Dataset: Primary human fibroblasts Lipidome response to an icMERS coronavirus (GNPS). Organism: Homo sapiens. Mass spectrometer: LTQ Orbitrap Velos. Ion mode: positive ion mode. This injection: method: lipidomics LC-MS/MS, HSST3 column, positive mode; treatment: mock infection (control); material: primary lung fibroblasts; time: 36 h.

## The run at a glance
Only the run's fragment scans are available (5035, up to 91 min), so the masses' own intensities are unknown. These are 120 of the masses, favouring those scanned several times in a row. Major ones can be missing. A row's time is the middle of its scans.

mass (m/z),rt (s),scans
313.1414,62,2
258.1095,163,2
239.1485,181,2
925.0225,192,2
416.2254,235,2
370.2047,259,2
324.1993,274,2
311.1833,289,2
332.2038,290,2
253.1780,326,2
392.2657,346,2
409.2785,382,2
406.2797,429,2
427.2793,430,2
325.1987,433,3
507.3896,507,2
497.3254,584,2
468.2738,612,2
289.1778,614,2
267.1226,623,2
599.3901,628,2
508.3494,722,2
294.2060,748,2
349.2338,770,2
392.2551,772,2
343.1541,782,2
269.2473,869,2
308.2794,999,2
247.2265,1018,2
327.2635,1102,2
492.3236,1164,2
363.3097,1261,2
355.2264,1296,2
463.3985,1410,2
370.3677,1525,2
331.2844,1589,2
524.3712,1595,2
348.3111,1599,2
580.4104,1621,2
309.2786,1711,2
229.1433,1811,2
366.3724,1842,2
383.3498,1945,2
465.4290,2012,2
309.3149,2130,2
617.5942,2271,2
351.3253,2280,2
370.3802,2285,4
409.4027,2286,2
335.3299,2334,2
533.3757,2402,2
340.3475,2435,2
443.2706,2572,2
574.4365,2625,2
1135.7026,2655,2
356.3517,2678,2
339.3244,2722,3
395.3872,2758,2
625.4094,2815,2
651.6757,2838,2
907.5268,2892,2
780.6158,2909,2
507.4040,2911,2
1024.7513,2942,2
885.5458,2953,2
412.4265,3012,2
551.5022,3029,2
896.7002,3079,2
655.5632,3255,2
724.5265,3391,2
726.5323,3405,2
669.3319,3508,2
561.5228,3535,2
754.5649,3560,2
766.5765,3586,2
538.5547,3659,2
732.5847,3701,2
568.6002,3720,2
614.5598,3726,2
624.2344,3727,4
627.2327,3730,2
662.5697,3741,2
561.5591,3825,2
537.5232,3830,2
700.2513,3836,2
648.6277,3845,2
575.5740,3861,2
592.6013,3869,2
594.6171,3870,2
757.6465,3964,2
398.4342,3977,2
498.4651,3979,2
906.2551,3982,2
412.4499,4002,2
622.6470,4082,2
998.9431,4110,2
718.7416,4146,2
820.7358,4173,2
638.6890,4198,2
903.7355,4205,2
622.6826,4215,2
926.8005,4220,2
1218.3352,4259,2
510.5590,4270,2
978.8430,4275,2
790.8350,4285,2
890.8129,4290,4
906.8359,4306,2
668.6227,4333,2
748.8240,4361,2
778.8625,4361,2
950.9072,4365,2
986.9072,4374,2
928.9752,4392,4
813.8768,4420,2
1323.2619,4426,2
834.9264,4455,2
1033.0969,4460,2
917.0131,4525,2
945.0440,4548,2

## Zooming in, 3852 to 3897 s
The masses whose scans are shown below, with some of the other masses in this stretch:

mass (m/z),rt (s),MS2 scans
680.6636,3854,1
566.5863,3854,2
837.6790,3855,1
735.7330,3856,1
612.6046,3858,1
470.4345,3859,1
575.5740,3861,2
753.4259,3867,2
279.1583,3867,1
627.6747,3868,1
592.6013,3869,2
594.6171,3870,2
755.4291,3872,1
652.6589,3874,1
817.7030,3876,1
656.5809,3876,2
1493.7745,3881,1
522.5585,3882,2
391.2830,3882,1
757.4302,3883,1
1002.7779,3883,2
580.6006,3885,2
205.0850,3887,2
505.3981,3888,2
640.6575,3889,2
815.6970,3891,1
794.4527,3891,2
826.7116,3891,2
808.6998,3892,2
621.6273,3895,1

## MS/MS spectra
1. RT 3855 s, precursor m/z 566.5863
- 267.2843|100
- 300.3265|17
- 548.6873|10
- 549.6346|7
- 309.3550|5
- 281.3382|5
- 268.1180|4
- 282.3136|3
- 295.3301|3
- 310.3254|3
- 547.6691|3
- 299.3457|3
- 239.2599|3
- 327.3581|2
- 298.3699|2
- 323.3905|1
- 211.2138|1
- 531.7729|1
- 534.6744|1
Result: The ion is C37H76NO2+. A better scan would help confirm this. Some main peaks are unassigned, so the spectrum may be mixed.

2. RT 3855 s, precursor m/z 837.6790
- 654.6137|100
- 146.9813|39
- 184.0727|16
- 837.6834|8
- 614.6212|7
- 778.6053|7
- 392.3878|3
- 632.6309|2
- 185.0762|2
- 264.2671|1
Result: Likely the lipid SM 42:1;O2 (C47H95N2O6P, [M+Na]+).
Peak assignments:
146.9813: C2H5NaO4P+
778.6053: C44H86NNaO6P+ (loss of C3H9N)
837.6834: C47H95N2NaO6P+ (precursor)

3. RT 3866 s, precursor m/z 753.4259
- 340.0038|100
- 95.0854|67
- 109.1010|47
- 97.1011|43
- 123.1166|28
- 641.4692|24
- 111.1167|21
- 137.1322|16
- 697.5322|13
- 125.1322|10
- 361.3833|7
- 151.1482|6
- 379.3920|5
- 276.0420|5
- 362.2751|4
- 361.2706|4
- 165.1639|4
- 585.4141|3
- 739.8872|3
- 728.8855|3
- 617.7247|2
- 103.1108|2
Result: Small ions: 151.1482 C11H19+, 137.1322 C10H17+, 125.1322 C9H17+, 123.1166 C9H15+, 111.1167 C8H15+, 109.1010 C8H13+, 97.1011 C7H13+, 95.0854 C7H11+.

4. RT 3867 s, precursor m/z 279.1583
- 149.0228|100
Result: Tentative composition C16H23O4+. A better scan would help confirm this.
Peak assignments:
149.0228: C8H5O3+
Chance of each structure for C16H22O4 [M+H]+:
Diisobutyl phthalate, CC(C)COC(=O)c1ccccc1C(=O)OCC(C)C 0.20
Dibutyl phthalate, CCCCOC(=O)c1ccccc1C(=O)OCCCC 0.03
Octyl hydrogen phthalate, CCCCCCCCOC(=O)c1ccccc1C(=O)O 0.03
something else 0.74

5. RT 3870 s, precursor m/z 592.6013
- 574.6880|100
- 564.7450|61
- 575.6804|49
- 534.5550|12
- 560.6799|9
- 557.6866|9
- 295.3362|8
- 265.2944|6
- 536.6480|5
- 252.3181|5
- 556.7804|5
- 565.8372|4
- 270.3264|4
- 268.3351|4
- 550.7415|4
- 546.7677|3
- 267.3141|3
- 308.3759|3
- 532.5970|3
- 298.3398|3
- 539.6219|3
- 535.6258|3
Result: The ion is C39H78NO2+. A better scan would help confirm this.

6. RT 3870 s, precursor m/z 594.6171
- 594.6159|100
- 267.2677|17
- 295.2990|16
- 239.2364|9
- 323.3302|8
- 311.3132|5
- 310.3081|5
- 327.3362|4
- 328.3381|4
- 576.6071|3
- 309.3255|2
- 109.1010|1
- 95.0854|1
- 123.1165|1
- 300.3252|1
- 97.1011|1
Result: Ion C39H80NO2+, likely [M+H]+ of C39H79NO2; structure open. A better scan would help confirm this.
Peak assignments:
95.0854: C7H11+
109.1010: C8H13+
123.1165: C9H15+
239.2364: C16H31O+
267.2677: C18H35O+
295.2990: C20H39O+
300.3252: C19H42NO+
310.3081: C20H40NO+
323.3302: C22H43O+
576.6071: C39H78NO+ (loss of H2O)
594.6159: C39H80NO2+ (precursor)

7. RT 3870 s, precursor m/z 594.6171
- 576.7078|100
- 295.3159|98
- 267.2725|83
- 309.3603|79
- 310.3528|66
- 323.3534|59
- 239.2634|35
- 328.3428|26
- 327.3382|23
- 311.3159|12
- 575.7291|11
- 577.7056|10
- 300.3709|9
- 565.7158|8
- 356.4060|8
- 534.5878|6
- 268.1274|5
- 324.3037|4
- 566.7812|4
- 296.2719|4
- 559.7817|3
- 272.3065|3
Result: The ion is C39H80NO2+. A better scan would help confirm this.

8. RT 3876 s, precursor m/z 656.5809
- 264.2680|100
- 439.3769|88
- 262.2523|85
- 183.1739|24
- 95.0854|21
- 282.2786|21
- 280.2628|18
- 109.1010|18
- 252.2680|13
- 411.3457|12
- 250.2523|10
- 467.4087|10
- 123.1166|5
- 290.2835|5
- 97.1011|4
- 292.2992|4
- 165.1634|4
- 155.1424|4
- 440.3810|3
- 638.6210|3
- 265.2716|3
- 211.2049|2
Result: The ion is C39H78NO6+. Likely class: Glycerolipids.
Peak assignments:
95.0854: C7H11+
109.1010: C8H13+
123.1166: C9H15+
183.1739: C12H23O+
250.2523: C17H32N+
252.2680: C17H34N+
262.2523: C18H32N+
264.2680: C18H34N+
280.2628: C18H34NO+
282.2786: C18H36NO+
290.2835: C20H36N+
411.3457: C25H47O4+
439.3769: C27H51O4+
467.4087: C29H55O4+

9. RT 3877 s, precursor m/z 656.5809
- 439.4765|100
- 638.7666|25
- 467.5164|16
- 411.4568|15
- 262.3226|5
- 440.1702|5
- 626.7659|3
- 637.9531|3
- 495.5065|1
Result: Tentative composition C39H78NO6+.
Peak assignments:
411.4568: C28H59O+
467.5164: C32H67O+

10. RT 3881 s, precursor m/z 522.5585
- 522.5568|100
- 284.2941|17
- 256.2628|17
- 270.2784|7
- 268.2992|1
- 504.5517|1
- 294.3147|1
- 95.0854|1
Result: Tentatively N-heptadecyloctadecanamide, CCCCCCCCCCCCCCCCCNC(=O)CCCCCCCCCCCCCCCCC or a related isomer (C35H71NO, [M+H]+).
Peak assignments:
256.2628: C16H34NO+
268.2992: C18H38N+
270.2784: C17H36NO+
284.2941: C18H38NO+
294.3147: C20H40N+
504.5517: C35H70N+ (loss of H2O)
522.5568: C35H72NO+ (precursor)
Chance of each structure for C35H71NO [M+H]+:
N-heptadecyloctadecanamide, CCCCCCCCCCCCCCCCCNC(=O)CCCCCCCCCCCCCCCCC 0.23
CCCCCCCCCCCCCCCCCCCNC(=O)CCCCCCCCCCCCCCC (in silico) 0.13
N-octadecylheptadecanamide, CCCCCCCCCCCCCCCCCCNC(=O)CCCCCCCCCCCCCCCC 0.03
something else 0.61

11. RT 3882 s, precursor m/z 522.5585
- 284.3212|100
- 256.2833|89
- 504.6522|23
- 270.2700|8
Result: Tentative composition C35H72NO+. A better scan would help confirm this.

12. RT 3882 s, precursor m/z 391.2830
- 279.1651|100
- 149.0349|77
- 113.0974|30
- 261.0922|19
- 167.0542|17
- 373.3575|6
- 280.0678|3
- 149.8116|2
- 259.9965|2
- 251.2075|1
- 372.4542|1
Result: Tentative composition C24H39O4+. A better scan would help confirm this. Some main peaks are unassigned, so the spectrum may be mixed.

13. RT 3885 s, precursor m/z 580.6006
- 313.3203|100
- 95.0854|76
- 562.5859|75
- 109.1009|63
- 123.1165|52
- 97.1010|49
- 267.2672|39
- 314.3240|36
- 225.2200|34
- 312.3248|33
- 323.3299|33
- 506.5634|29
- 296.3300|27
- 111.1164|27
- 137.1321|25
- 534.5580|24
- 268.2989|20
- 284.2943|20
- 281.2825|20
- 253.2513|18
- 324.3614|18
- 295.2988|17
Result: Mass differences fit C2H6O to 534.5580. Small ions: 137.1321 C10H17+, 123.1165 C9H15+, 111.1164 C8H15+, 109.1009 C8H13+, 97.1010 C7H13+, 95.0854 C7H11+.

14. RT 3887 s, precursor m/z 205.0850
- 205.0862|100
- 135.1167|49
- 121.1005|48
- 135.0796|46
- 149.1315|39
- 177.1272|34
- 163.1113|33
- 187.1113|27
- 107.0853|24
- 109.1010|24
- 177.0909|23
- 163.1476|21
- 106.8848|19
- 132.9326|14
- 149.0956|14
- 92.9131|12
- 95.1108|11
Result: Tentative composition C12H13O3+. A better scan would help confirm this.

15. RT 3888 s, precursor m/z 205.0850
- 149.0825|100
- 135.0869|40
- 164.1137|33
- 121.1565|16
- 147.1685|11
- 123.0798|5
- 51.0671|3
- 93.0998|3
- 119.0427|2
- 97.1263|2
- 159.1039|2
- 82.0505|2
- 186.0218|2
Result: Tentative composition C12H13O3+. A better scan would help confirm this. Some main peaks are unassigned, so the spectrum may be mixed.

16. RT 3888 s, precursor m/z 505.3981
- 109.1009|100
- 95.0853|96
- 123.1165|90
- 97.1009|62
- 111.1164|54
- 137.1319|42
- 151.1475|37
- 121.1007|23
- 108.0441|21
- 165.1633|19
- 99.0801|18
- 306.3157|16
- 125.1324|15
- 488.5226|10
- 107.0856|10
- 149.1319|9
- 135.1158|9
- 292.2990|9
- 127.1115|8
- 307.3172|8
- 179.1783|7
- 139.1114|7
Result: Ranked ion formulas (unconfirmed): C30H53N2O4+, score 0.56. If right, neutral C30H52N2O4, [M+H]+. If C30H53N2O4+: peaks explained: 306.3157 C21H40N+, 292.2990 C20H38N+, 179.1783 C13H23+, 165.1633 C12H21+, 151.1475 C11H19+, 149.1319 C11H17+, 139.1114 C9H15O+, 137.1319 C10H17+, 135.1158 C10H15+, 127.1115 C8H15O+, 125.1324 C9H17+, 123.1165 C9H15+, 121.1007 C9H13+, 111.1164 C8H15+, 109.1009 C8H13+, 108.0441 C6H6NO+, 107.0856 C8H11+, 99.0801 C6H11O+, 97.1009 C7H13+, 95.0853 C7H11+.

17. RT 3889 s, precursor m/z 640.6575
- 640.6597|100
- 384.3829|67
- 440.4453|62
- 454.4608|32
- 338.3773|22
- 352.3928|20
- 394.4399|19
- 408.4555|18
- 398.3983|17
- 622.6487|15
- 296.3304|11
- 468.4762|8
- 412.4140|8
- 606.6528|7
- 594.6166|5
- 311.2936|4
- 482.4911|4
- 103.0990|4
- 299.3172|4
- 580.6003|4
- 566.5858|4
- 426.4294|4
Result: Tentative composition C41H86NO3+.
Peak assignments:
296.3304: C20H42N+
311.2936: C20H39O2+
338.3773: C23H48N+
352.3928: C24H50N+
384.3829: C24H50NO2+
394.4399: C27H56N+
398.3983: C25H52NO2+
408.4555: C28H58N+
412.4140: C26H54NO2+
426.4294: C27H56NO2+
440.4453: C28H58NO2+
454.4608: C29H60NO2+
468.4762: C30H62NO2+
482.4911: C31H64NO2+
566.5858: C37H76NO2+ (loss of C4H10O)
580.6003: C38H78NO2+ (loss of C3H8O)
594.6166: C39H80NO2+ (loss of C2H6O)
622.6487: C41H84NO2+ (loss of H2O)
640.6597: C41H86NO3+ (precursor)

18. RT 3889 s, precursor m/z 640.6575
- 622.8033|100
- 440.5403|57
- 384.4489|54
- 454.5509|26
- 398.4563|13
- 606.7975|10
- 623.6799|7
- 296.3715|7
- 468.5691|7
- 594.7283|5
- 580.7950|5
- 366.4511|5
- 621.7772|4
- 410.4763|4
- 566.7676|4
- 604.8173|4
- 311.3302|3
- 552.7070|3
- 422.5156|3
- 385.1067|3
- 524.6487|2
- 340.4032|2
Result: Tentative composition C41H86NO3+. A better scan would help confirm this.

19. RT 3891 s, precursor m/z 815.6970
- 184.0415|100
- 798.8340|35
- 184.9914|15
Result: The ion is C47H96N2O6P+. A better scan would help confirm this. Some main peaks are unassigned, so the spectrum may be mixed.

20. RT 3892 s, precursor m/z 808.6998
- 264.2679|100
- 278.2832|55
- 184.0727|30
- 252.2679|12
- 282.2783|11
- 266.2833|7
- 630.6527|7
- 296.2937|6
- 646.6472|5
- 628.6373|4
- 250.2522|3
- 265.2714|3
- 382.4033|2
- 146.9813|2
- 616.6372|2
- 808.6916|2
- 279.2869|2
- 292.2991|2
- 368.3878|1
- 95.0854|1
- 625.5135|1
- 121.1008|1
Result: Ion C49H94NO7+, likely [M+H-H2O]+ of C49H95NO8; structure open.
Peak assignments:
252.2679: C17H34N+
264.2679: C18H34N+
266.2833: C18H36N+
278.2832: C19H36N+
282.2783: C18H36NO+
296.2937: C19H38NO+
630.6527: C43H84NO+
646.6472: C43H84NO2+
808.6916: C49H94NO7+ (precursor)

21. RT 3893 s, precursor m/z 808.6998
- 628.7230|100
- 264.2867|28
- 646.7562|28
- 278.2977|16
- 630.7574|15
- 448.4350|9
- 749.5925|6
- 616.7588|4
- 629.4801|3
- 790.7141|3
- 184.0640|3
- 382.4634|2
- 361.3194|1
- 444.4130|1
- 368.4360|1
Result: Tentative composition C49H94NO7+. A better scan would help confirm this. Some main peaks are unassigned, so the spectrum may be mixed.

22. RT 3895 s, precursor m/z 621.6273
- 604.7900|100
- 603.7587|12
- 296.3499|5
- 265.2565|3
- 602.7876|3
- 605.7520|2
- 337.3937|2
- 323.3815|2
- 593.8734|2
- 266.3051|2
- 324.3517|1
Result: Likely inorganic or metal-containing ion. A better scan would help confirm this.

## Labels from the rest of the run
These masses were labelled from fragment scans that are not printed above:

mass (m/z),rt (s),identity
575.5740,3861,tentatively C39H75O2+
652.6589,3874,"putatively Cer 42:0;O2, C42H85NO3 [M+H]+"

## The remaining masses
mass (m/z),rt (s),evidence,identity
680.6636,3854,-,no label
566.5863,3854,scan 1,probably C37H76NO2+ (the spectrum may be mixed)
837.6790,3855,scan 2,"likely SM 42:1;O2, C47H95N2O6P [M+Na]+"
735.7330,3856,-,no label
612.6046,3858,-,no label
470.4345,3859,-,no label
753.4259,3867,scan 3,no label
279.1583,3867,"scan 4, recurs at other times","tentatively C16H23O4+ (perhaps background, or a peak's tail)"
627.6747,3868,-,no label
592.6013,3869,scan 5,probably C39H78NO2+
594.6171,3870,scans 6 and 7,probably C39H79NO2 [M+H]+
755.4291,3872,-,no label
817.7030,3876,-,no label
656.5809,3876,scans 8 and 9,C39H78NO6+
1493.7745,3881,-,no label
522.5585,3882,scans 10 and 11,"tentatively N-heptadecyloctadecanamide or an isomer, C35H71NO [M+H]+, usually a lab contaminant"
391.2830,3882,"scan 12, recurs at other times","tentatively C24H39O4+ (the spectrum may be mixed) (perhaps background, or a peak's tail)"
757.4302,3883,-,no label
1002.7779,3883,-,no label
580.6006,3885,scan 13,no label
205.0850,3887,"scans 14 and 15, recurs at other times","tentatively C12H13O3+ (perhaps background, or a peak's tail)"
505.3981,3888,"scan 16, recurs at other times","no label (perhaps background, or a peak's tail)"
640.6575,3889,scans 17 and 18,tentatively C41H86NO3+
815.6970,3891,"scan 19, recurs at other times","probably C47H96N2O6P+ (the spectrum may be mixed) (perhaps background, or a peak's tail)"
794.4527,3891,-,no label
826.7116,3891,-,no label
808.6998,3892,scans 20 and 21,probably C49H95NO8 [M+H-H2O]+
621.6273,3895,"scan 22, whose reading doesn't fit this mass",no label